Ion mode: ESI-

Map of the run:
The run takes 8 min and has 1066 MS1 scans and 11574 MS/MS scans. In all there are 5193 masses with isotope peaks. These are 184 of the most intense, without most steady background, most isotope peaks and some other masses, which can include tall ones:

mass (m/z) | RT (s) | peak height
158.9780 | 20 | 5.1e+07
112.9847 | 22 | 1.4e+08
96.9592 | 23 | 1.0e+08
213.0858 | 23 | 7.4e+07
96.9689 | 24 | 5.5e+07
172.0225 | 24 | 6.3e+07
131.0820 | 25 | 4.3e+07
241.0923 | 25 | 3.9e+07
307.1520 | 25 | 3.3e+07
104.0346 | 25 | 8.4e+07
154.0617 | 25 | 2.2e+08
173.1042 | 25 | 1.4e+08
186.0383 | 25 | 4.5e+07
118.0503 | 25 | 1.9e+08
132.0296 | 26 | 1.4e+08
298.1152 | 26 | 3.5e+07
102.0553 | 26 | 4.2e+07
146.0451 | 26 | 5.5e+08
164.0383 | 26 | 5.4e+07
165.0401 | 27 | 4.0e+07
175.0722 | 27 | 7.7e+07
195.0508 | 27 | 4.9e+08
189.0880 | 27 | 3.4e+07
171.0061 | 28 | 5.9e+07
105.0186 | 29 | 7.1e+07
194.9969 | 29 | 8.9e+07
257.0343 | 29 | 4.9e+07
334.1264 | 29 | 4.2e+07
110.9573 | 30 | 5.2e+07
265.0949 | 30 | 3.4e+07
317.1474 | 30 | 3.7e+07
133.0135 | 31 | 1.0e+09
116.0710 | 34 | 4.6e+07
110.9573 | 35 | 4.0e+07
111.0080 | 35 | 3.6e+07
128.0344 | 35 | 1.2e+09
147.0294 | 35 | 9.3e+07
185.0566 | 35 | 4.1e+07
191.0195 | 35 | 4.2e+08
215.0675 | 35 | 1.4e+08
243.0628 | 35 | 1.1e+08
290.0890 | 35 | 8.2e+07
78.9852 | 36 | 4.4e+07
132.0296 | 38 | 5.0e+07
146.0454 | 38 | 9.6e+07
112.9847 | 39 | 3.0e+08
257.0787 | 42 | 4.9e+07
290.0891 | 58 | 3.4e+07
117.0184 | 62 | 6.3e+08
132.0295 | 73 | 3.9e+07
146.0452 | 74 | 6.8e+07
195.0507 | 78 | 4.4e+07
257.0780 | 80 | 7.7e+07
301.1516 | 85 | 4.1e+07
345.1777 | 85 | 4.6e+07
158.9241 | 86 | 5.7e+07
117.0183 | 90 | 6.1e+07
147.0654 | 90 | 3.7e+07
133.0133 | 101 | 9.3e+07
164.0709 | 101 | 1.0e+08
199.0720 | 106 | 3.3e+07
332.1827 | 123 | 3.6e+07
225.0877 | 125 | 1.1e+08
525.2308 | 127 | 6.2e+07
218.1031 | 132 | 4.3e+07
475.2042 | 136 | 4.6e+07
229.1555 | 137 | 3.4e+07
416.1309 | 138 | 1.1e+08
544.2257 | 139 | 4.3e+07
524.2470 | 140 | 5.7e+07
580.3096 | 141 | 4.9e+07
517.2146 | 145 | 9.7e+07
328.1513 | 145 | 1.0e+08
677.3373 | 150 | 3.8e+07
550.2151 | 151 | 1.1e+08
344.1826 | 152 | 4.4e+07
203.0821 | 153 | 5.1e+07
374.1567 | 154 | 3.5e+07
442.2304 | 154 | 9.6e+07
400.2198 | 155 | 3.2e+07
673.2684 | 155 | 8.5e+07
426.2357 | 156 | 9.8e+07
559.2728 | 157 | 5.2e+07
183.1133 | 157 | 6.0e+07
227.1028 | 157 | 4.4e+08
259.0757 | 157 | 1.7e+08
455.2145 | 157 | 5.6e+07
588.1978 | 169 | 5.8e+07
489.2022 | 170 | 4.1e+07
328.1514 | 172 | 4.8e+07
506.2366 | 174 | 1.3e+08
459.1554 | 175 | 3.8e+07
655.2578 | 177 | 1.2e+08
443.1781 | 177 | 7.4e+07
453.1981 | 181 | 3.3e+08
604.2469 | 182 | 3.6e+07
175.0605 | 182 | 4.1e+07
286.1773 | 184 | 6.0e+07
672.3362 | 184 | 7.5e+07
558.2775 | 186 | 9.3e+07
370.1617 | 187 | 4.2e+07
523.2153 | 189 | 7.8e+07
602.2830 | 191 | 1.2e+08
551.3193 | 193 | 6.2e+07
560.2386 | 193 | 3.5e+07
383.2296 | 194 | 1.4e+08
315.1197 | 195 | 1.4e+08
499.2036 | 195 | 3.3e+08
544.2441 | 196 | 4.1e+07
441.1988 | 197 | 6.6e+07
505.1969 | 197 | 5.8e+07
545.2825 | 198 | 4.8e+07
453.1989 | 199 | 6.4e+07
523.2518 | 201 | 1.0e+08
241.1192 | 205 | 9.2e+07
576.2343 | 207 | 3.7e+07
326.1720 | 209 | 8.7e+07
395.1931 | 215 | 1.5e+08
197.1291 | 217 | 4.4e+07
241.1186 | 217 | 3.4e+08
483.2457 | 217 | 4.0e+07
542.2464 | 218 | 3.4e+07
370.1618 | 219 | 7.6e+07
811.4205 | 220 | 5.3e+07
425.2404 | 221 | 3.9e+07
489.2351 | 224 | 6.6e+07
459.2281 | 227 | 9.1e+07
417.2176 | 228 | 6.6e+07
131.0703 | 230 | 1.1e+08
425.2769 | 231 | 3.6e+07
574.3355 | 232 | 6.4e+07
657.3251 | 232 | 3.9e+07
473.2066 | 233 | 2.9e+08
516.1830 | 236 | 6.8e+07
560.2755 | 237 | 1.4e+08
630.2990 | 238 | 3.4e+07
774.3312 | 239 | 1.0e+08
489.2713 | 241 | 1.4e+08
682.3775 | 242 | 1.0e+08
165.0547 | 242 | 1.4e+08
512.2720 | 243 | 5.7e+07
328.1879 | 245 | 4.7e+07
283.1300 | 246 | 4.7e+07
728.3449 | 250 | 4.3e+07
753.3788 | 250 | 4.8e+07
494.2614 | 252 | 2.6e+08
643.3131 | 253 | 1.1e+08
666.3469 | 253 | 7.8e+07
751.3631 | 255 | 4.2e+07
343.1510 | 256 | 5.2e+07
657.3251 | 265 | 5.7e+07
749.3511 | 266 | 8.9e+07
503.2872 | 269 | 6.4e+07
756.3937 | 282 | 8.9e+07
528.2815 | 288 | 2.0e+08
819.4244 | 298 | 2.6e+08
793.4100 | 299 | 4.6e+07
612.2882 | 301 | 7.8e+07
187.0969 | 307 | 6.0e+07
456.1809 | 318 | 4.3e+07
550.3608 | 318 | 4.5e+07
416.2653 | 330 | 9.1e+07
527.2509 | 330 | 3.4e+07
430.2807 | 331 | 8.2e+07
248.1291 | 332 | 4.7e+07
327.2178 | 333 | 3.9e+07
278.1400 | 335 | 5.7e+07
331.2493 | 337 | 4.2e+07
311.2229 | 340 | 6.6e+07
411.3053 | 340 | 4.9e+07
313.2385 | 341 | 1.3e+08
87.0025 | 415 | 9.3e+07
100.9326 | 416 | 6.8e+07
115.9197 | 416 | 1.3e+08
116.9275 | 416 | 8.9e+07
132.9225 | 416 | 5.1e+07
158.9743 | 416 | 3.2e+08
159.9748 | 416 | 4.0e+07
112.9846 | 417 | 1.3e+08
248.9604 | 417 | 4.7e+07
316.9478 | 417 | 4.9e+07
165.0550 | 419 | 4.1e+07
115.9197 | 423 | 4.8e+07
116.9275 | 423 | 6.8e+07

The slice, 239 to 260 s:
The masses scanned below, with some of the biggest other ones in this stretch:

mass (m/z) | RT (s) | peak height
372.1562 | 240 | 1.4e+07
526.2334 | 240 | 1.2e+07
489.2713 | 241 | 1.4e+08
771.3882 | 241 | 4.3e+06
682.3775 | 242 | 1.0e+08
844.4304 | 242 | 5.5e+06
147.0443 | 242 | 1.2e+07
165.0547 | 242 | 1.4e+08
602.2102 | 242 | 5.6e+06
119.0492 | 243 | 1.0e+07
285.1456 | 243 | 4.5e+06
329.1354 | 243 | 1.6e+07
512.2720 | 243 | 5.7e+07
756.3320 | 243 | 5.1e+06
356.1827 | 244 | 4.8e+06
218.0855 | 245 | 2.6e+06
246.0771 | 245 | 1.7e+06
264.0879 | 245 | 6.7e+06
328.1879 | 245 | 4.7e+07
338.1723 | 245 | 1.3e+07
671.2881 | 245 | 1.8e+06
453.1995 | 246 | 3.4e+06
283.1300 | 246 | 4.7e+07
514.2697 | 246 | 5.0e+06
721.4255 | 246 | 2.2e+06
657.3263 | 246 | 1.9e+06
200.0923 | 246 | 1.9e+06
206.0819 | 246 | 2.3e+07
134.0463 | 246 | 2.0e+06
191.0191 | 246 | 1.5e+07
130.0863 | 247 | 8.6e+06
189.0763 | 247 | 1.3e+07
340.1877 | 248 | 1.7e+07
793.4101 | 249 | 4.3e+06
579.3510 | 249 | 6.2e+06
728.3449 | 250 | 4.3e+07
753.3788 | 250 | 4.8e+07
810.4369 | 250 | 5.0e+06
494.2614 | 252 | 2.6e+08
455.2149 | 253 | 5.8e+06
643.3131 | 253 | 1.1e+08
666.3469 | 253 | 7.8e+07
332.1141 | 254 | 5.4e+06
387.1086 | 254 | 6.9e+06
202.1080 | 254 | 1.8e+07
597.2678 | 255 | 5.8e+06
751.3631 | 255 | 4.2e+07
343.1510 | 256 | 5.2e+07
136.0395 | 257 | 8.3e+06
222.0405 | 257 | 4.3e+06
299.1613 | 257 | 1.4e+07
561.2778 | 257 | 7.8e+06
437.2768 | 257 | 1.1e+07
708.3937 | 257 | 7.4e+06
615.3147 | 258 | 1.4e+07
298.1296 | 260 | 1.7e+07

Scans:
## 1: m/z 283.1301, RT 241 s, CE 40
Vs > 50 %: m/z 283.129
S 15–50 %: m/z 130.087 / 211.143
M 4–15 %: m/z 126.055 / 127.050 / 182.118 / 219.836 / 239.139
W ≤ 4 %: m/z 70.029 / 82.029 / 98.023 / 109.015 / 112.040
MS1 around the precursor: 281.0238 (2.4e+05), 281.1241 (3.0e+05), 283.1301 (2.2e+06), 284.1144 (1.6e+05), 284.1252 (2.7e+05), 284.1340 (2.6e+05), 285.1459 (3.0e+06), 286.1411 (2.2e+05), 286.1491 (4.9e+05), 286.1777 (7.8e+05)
Ion formula probably C13H19N2O5-.
Annotated peaks:
  m/z 283.129 precursor
  m/z 239.139 C12H19N2O3- loss of CO2
  m/z 211.143 C11H19N2O2- loss of C2O3
  m/z 182.118 C10H16NO2-
  m/z 130.087 C6H12NO2-
  m/z 127.050 C5H7N2O2-
  m/z 126.055 C6H8NO2-
  m/z 112.040 C5H6NO2-
  m/z 98.023 C4H4NO2-
  m/z 82.029 C4H4NO-
  m/z 70.029 C3H4NO-

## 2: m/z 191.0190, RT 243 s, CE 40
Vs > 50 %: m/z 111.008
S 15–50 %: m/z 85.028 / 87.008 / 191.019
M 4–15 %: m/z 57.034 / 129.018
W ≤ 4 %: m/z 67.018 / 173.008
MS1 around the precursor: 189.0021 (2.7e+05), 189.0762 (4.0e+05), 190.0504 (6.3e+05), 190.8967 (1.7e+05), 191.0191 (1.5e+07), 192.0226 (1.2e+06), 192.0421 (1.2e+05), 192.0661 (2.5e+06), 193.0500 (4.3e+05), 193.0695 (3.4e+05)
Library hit: Citric acid; C6H8O7; [M-H]-; O=C(O)CC(O)(CC(=O)O)C(=O)O. A positional isomer or stereoisomer could give the same spectrum. Compound class: Organic acids and derivatives / Carboxylic acids and derivatives.
Annotated peaks:
  m/z 191.019 precursor
  m/z 173.008 C6H5O6- loss of H2O
  m/z 129.018 C5H5O4- loss of CH2O3
  m/z 111.008 C5H3O3- loss of CH4O4
  m/z 87.008 C3H3O3-
  m/z 85.028 C4H5O2-
  m/z 57.034 C3H5O-

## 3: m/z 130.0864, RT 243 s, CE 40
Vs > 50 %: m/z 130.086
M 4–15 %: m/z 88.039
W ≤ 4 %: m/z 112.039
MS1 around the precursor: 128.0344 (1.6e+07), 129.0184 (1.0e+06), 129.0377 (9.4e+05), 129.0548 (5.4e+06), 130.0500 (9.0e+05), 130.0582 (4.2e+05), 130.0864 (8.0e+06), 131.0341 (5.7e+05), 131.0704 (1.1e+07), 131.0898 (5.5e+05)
The ion is C6H12NO2-.
Annotated peaks:
  m/z 130.086 precursor
  m/z 88.039 C3H6NO2- loss of C3H6

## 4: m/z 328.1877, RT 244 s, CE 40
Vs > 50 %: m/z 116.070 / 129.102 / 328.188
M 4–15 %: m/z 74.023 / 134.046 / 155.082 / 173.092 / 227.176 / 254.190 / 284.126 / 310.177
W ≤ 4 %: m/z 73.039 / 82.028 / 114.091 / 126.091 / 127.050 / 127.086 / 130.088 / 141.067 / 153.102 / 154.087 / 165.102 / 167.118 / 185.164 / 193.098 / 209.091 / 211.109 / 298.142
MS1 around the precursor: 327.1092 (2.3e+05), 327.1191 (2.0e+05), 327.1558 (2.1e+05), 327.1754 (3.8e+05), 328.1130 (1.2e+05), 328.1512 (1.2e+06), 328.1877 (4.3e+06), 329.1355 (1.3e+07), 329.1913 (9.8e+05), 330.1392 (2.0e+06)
The ion is C15H26N3O5-.
Annotated peaks:
  m/z 328.188 precursor
  m/z 310.177 C15H24N3O4- loss of H2O
  m/z 227.176 C12H23N2O2-
  m/z 173.092 C7H13N2O3-
  m/z 167.118 C9H15N2O-
  m/z 155.082 C7H11N2O2-
  m/z 134.046 C4H8NO4-
  m/z 129.102 C6H13N2O-
  m/z 127.050 C5H7N2O2-
  m/z 116.070 C5H10NO2-
  m/z 74.023 C2H4NO2-

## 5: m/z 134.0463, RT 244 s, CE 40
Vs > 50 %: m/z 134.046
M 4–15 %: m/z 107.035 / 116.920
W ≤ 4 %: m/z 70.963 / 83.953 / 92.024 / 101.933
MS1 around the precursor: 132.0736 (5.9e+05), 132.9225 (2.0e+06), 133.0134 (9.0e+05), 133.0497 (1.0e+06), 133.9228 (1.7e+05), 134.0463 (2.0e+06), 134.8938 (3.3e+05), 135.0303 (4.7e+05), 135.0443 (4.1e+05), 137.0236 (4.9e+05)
The ion is C5H4N5-. Likely class: Imidazopyrimidines.
Annotated peaks:
  m/z 134.046 precursor
  m/z 107.035 C4H3N4- loss of HCN
  m/z 92.024 C4H2N3- loss of CH2N2

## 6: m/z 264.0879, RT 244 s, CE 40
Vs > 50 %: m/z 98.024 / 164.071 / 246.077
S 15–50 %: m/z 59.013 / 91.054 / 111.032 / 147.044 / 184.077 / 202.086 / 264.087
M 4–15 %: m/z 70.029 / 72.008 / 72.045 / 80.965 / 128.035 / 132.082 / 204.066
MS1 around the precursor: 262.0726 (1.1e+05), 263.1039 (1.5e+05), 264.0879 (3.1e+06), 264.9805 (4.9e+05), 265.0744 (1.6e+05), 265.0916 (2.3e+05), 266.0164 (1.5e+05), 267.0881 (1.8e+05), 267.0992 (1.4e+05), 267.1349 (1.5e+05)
The ion is C13H14NO5-. Likely class: Carboxylic acids and derivatives.
Annotated peaks:
  m/z 264.087 precursor
  m/z 246.077 C13H12NO4- loss of H2O
  m/z 204.066 C11H10NO3- loss of C2H4O2
  m/z 202.086 C12H12NO2- loss of CH2O3
  m/z 184.077 C12H10NO- loss of CH4O4
  m/z 164.071 C9H10NO2-
  m/z 147.044 C9H7O2-
  m/z 128.035 C5H6NO3-
  m/z 98.024 C4H4NO2-
  m/z 91.054 C7H7-
  m/z 72.045 C3H6NO-
  m/z 72.008 C2H2NO2-
  m/z 70.029 C3H4NO-
  m/z 59.013 C2H3O2-

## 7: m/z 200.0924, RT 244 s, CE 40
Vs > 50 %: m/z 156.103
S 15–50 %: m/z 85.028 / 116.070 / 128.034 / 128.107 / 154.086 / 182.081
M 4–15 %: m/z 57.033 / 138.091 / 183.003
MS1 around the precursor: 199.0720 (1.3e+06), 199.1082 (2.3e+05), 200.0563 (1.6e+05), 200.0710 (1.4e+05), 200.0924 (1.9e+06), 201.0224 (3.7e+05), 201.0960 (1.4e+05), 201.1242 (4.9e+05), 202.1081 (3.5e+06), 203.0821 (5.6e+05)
The ion is C9H14NO4-. Likely class: Carboxylic acids and derivatives.
Annotated peaks:
  m/z 182.081 C9H12NO3- loss of H2O
  m/z 156.103 C8H14NO2- loss of CO2
  m/z 154.086 C8H12NO2- loss of CH2O2
  m/z 138.091 C8H12NO- loss of CH2O3
  m/z 128.107 C7H14NO- loss of C2O3
  m/z 128.034 C5H6NO3- loss of C4H8O
  m/z 116.070 C5H10NO2- loss of C4H4O2
  m/z 85.028 C4H5O2-
  m/z 57.033 C3H5O-

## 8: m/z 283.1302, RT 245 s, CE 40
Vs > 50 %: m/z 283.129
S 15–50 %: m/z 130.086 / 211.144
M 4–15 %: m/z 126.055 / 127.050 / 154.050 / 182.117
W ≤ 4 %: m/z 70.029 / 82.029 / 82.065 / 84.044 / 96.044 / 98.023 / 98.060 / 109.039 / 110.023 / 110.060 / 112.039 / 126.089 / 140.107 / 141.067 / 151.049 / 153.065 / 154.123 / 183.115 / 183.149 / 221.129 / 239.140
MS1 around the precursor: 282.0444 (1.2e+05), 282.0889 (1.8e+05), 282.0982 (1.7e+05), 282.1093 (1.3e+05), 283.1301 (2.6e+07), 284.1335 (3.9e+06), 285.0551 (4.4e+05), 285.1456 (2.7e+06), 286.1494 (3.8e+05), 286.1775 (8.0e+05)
Ion formula probably C13H19N2O5-.
Annotated peaks:
  m/z 283.129 precursor
  m/z 239.140 C12H19N2O3- loss of CO2
  m/z 221.129 C12H17N2O2- loss of CH2O3
  m/z 211.144 C11H19N2O2- loss of C2O3
  m/z 182.117 C10H16NO2-
  m/z 154.050 C7H8NO3-
  m/z 140.107 C8H14NO-
  m/z 130.086 C6H12NO2-
  m/z 127.050 C5H7N2O2-
  m/z 126.055 C6H8NO2-
  m/z 112.039 C5H6NO2-
  m/z 96.044 C5H6NO-
  m/z 82.029 C4H4NO-
  m/z 70.029 C3H4NO-

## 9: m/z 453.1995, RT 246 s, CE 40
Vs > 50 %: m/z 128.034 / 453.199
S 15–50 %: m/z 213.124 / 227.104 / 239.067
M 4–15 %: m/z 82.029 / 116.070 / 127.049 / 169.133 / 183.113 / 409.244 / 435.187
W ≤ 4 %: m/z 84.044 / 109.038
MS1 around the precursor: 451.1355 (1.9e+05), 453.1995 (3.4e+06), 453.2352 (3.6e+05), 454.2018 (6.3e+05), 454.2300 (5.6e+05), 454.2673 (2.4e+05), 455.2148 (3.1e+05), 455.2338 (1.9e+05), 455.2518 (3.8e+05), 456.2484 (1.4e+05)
Reads as magnesium adduct ion (MgC18H36NO8Cl-).

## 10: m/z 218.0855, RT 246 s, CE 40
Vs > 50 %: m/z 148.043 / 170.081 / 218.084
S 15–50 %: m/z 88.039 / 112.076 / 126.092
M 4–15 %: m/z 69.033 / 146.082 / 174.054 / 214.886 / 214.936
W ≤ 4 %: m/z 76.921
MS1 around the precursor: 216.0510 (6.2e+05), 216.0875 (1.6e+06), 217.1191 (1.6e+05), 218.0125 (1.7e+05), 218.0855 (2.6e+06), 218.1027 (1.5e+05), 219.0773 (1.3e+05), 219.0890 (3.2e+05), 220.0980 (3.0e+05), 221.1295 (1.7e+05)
[M-H]- of C9H17NO3S; best candidate, uncertain: Met-C4:0, CCCC(=O)NC(CCSC)C(=O)O. Likely class: Carboxylic acids and derivatives.
Ranked candidates for C9H17NO3S [M-H]-:
  Met-C4:0, CCCC(=O)NC(CCSC)C(=O)O, p=0.66
  something else, p=0.34
Annotated peaks:
  m/z 218.084 precursor
  m/z 170.081 C8H12NO3- loss of CH4S
  m/z 148.043 C5H10NO2S- loss of C4H6O
  m/z 146.082 C6H12NO3- loss of C3H4S
  m/z 126.092 C7H12NO- loss of C2H4O2S
  m/z 112.076 C6H10NO-
  m/z 88.039 C3H6NO2-
  m/z 69.033 C4H5O-

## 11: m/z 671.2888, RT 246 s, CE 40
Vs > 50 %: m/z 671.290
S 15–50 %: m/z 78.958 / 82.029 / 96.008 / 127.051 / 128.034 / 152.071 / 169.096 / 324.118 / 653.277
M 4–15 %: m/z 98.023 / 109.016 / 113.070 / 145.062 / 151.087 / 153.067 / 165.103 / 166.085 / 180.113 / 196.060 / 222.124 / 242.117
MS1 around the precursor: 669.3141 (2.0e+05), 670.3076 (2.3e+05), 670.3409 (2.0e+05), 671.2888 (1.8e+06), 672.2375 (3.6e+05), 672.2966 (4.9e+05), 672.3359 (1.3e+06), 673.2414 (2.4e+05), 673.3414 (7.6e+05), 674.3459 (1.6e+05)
Losses from the precursor: H2O to 653.277. Fragments with one fitting formula: 128.034 C5H6NO3-, 96.008 C4H2NO2-. No formula scored well. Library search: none.

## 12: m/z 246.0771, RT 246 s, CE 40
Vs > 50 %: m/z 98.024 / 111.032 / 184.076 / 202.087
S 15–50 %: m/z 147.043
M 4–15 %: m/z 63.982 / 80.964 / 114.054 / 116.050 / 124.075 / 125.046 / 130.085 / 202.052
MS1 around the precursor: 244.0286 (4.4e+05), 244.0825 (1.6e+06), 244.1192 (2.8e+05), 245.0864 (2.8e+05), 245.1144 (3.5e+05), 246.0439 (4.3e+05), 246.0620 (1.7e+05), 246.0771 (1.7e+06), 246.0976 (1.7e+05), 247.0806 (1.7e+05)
Comes out with scan 6, which has this ion among its fragments, so it may be a piece formed before the scan. Going by this scan only: The ion is C13H12NO4-.
Annotated peaks:
  m/z 184.076 C12H10NO- loss of CH2O3
  m/z 147.043 C9H7O2- loss of C4H5NO2
  m/z 116.050 C8H6N-
  m/z 114.054 C5H8NO2-
  m/z 98.024 C4H4NO2-

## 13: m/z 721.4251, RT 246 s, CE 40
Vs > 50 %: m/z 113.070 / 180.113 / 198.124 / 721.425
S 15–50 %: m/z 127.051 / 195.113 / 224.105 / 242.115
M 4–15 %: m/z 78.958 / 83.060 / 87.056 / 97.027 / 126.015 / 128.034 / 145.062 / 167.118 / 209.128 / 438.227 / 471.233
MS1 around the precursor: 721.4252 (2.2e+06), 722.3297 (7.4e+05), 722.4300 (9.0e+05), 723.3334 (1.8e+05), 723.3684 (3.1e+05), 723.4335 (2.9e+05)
Fragments with one fitting formula: 167.118 C9H15N2O-, 128.034 C5H6NO3-, 87.056 C3H7N2O-. No formula scored well. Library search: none.

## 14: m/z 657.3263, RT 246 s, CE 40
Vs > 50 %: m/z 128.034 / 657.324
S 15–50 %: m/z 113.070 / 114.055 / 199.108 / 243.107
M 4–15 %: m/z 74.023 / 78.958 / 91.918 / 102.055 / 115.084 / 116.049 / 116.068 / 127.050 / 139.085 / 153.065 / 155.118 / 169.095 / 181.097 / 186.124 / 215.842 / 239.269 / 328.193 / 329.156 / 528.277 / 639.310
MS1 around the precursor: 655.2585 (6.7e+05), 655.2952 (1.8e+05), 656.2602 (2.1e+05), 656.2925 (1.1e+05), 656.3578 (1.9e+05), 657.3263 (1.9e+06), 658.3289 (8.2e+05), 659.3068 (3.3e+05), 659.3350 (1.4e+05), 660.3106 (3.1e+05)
[M-H]- of C32H46N6O9; a weak lead is CC(NC(=O)C(N)C(C)C)C(=O)N1CCCC1C(=O)NC(Cc1ccccc1)C(=O)N1CCCC1C(=O)NC(CCC(=O)O)C(=O)O or something close to it. Likely class: Carboxylic acids and derivatives.
Ranked candidates for C32H46N6O9 [M-H]-:
  CC(NC(=O)C(N)C(C)C)C(=O)N1CCCC1C(=O)NC(Cc1ccccc1)C(=O)N1CCCC1C(=O)NC(CCC(=O)O)C(=O)O, p=0.41
  something else, p=0.59
Annotated peaks:
  m/z 657.324 precursor
  m/z 639.310 C32H43N6O8- loss of H2O
  m/z 528.277 C27H38N5O6-
  m/z 328.193 C13H30NO8-
  m/z 199.108 C9H15N2O3-
  m/z 181.097 C9H13N2O2-
  m/z 155.118 C8H15N2O-
  m/z 153.065 C7H9N2O2-
  m/z 128.034 C5H6NO3-
  m/z 127.050 C5H7N2O2-
  m/z 116.049 C8H6N-
  m/z 114.055 C5H8NO2-
  m/z 113.070 C5H9N2O-
  m/z 102.055 C4H8NO2-
  m/z 74.023 C2H4NO2-

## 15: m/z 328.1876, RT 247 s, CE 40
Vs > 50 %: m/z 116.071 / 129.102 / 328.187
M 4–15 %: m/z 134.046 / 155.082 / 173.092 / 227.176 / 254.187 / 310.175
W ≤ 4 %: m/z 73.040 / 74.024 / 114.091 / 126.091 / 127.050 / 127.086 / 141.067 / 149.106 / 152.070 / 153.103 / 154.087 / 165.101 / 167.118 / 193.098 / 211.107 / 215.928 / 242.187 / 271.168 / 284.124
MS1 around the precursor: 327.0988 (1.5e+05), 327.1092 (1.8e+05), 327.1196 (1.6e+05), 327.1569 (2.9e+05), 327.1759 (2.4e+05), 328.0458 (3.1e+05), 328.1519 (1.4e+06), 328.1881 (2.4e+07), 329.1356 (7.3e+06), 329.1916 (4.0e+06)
The ion is C15H26N3O5-.
Annotated peaks:
  m/z 328.187 precursor
  m/z 310.175 C15H24N3O4- loss of H2O
  m/z 227.176 C12H23N2O2-
  m/z 211.107 C10H15N2O3-
  m/z 173.092 C7H13N2O3-
  m/z 167.118 C9H15N2O-
  m/z 155.082 C7H11N2O2-
  m/z 129.102 C6H13N2O-
  m/z 116.071 C5H10NO2-

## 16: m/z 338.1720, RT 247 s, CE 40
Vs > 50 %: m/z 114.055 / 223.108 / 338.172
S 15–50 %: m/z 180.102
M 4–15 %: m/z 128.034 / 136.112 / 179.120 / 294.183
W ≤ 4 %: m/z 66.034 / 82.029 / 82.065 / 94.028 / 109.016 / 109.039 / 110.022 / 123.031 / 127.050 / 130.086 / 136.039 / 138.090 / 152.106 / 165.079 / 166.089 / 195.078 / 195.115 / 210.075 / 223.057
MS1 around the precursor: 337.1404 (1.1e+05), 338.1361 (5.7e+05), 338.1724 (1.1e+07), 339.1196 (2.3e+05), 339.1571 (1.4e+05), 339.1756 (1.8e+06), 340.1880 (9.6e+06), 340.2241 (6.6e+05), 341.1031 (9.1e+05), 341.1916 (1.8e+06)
The ion is C16H24N3O5-. Likely class: Polypeptides.
Annotated peaks:
  m/z 338.172 precursor
  m/z 223.108 C11H15N2O3-
  m/z 180.102 C10H14NO2-
  m/z 136.112 C9H14N-
  m/z 128.034 C5H6NO3-
  m/z 114.055 C5H8NO2-

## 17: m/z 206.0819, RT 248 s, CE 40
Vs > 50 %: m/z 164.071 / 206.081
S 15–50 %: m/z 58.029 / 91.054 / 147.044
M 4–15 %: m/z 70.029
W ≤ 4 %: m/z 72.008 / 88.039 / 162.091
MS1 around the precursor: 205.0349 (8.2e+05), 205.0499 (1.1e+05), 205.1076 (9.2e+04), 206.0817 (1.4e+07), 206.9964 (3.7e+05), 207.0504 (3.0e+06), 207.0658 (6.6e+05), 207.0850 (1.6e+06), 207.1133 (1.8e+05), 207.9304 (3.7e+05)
[M-H]-, C11H13NO3, C(=O)(O)C(Cc1ccccc1)NC(C)=O, N-acetylphenylalanine [level 2]. (Organic acids and derivatives / Carboxylic acids and derivatives).
Annotated peaks:
  m/z 206.081 precursor
  m/z 164.071 C9H10NO2- loss of C2H2O
  m/z 162.091 C10H12NO- loss of CO2
  m/z 147.044 C9H7O2- (piece *C(Cc1ccccc1)C(=O)O)
  m/z 91.054 C7H7- (piece *Cc1ccccc1)
  m/z 72.008 C2H2NO2-
  m/z 70.029 C3H4NO-
  m/z 58.029 C2H4NO-

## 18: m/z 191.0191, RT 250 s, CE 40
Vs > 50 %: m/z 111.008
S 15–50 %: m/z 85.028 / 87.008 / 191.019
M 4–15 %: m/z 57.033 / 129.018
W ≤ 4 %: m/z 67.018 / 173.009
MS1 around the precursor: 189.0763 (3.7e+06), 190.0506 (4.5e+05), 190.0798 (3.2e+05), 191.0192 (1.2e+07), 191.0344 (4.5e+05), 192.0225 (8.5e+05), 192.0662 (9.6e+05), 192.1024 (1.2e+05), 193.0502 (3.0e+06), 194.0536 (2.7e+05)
Neutral formula C6H8O7 ([M-H]-); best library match Citric acid, SMILES C(C(=O)O)C(O)(CC(=O)O)C(=O)O. Compound class: Organic acids and derivatives / Carboxylic acids and derivatives.
Annotated peaks:
  m/z 191.019 precursor
  m/z 129.018 C5H5O4- loss of CH2O3
  m/z 111.008 C5H3O3- loss of CH4O4
  m/z 87.008 C3H3O3-
  m/z 85.028 C4H5O2-
  m/z 57.033 C3H5O-

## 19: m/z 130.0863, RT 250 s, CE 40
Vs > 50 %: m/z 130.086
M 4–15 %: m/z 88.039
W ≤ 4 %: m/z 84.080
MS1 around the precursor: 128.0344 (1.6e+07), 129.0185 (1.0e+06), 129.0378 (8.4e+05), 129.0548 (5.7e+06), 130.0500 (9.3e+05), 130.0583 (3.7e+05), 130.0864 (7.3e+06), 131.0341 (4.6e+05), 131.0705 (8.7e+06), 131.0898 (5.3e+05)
The ion is C6H12NO2-. Likely class: Carboxylic acids and derivatives.
Annotated peaks:
  m/z 130.086 precursor
  m/z 88.039 C3H6NO2- loss of C3H6
  m/z 84.080 C5H10N- loss of CH2O2

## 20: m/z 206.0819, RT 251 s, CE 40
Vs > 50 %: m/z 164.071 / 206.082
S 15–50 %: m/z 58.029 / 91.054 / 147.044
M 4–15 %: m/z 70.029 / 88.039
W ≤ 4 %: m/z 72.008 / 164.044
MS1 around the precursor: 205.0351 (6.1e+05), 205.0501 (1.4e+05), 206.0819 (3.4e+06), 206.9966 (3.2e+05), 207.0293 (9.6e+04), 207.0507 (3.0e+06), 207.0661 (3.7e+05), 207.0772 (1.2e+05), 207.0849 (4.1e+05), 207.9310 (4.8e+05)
Level 2: N-acetylphenylalanine | C11H13NO3 | [M-H]- | CC(=O)NC(Cc1ccccc1)C(=O)O. Compound class: Organic acids and derivatives / Carboxylic acids and derivatives.
Annotated peaks:
  m/z 206.082 precursor
  m/z 164.071 C9H10NO2- loss of C2H2O
  m/z 147.044 C9H7O2- (piece *C(Cc1ccccc1)C(=O)O)
  m/z 91.054 C7H7- (piece *Cc1ccccc1)
  m/z 70.029 C3H4NO-
  m/z 58.029 C2H4NO-

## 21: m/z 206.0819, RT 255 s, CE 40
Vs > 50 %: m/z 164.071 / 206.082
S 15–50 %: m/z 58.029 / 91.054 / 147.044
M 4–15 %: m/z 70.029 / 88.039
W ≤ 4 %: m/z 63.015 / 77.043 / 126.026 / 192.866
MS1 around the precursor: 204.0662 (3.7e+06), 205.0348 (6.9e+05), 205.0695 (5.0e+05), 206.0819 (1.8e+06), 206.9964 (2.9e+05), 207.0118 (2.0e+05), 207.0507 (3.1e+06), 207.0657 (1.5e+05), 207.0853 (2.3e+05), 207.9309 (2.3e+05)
C11H13NO3, seen as [M-H]-. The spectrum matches N-acetylphenylalanine, CC(=O)NC(Cc1ccccc1)C(=O)O (MSI level 2). Compound class: Organic acids and derivatives > Carboxylic acids and derivatives.
Annotated peaks:
  m/z 206.082 precursor
  m/z 164.071 C9H10NO2- loss of C2H2O
  m/z 147.044 C9H7O2- (piece *C(Cc1ccccc1)C(=O)O)
  m/z 91.054 C7H7- (piece *Cc1ccccc1)
  m/z 70.029 C3H4NO-
  m/z 58.029 C2H4NO-

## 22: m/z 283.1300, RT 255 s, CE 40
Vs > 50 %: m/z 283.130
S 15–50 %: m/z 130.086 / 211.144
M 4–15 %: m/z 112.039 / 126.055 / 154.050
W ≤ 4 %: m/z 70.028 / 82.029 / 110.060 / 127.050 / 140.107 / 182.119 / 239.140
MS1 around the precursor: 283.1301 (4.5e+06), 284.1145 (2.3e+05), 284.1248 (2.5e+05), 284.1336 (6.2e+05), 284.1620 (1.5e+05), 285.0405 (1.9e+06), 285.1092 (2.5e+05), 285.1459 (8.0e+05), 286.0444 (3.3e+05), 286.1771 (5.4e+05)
Ion formula probably C13H19N2O5-.
Annotated peaks:
  m/z 283.130 precursor
  m/z 211.144 C11H19N2O2- loss of C2O3
  m/z 182.119 C10H16NO2-
  m/z 154.050 C7H8NO3-
  m/z 140.107 C8H14NO-
  m/z 130.086 C6H12NO2-
  m/z 127.050 C5H7N2O2-
  m/z 126.055 C6H8NO2-
  m/z 112.039 C5H6NO2-
  m/z 110.060 C6H8NO-
  m/z 82.029 C4H4NO-
  m/z 70.028 C3H4NO-

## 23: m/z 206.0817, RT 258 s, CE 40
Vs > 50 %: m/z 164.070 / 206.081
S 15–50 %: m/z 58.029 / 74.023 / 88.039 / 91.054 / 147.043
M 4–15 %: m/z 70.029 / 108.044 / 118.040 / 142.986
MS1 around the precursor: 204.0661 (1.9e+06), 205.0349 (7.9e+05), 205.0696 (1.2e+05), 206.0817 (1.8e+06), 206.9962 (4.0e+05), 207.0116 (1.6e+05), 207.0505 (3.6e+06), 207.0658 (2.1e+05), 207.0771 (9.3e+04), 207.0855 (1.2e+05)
Neutral formula C11H13NO3 ([M-H]-); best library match N-acetylphenylalanine, SMILES CC(=O)NC(Cc1ccccc1)C(=O)O. Class: Organic acids and derivatives > Carboxylic acids and derivatives.
Annotated peaks:
  m/z 206.081 precursor
  m/z 164.070 C9H10NO2- loss of C2H2O
  m/z 147.043 C9H7O2- (piece *C(Cc1ccccc1)C(=O)O)
  m/z 91.054 C7H7- (piece *Cc1ccccc1)
  m/z 70.029 C3H4NO-
  m/z 58.029 C2H4NO-

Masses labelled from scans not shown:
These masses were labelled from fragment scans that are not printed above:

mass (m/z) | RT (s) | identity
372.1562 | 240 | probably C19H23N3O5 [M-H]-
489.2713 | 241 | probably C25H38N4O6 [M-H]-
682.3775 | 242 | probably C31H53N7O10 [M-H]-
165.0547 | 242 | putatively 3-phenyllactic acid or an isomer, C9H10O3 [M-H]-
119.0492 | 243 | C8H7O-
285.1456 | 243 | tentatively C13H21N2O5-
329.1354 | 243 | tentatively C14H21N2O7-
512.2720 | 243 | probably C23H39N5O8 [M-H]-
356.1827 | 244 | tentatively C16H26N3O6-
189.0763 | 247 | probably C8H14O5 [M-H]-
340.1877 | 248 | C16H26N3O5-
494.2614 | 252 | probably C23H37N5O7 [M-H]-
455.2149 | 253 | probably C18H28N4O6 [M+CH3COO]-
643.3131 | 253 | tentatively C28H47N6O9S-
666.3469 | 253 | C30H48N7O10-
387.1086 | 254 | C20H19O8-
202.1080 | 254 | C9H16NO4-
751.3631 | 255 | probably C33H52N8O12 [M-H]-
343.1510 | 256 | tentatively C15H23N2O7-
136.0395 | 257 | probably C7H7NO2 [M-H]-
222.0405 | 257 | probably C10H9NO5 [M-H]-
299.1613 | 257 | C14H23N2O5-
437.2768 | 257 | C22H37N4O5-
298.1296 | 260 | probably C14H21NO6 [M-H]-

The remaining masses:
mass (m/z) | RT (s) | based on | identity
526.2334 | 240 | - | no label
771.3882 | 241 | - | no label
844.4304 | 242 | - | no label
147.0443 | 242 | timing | probably [M-H-H2O]- of the molecule that gives 165.0547 (putatively 3-phenyllactic acid or an isomer)
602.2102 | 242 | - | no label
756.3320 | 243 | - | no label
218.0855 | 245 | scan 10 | tentatively Met-C4:0, C9H17NO3S [M-H]-
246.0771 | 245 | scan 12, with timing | C13H12NO4-, probably an in-source fragment of the molecule that gives 264.0879 (C13H14NO5-)
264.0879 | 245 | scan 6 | C13H14NO5-
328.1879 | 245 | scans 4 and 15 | C15H26N3O5-
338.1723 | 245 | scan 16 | C16H24N3O5-
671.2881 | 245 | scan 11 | no label
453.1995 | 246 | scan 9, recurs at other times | probably a magnesium adduct ion (perhaps background, or a peak's tail)
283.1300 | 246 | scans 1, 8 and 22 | tentatively C13H19N2O5-
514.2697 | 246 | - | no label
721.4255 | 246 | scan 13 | no label
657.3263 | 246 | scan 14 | tentatively CC(NC(=O)C(N)C(C)C)C(=O)N1CCCC1C(=O)NC(Cc1ccccc1)C(=O)N1CCCC1C(=O)NC(CCC(=O)O)C(=O)O or an isomer, C32H46N6O9 [M-H]-
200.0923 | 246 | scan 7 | C9H14NO4-
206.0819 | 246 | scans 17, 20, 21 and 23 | putatively N-acetylphenylalanine, C11H13NO3 [M-H]-
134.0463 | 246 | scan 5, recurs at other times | C5H4N5- (perhaps background, or a peak's tail)
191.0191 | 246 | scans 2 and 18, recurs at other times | putatively Citric acid, C6H8O7 [M-H]- (perhaps background, or a peak's tail)
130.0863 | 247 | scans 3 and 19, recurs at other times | C6H12NO2- (perhaps background, or a peak's tail)
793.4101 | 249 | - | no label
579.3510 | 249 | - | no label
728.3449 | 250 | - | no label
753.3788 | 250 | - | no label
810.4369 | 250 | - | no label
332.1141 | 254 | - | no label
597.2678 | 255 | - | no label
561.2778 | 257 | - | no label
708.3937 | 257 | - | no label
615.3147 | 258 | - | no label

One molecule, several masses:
- At 242 s, 2 masses probably come from one molecule, putatively 3-phenyllactic acid or an isomer (C9H10O3): 165.0547 [M-H]- and 147.0443 [M-H-H2O]-.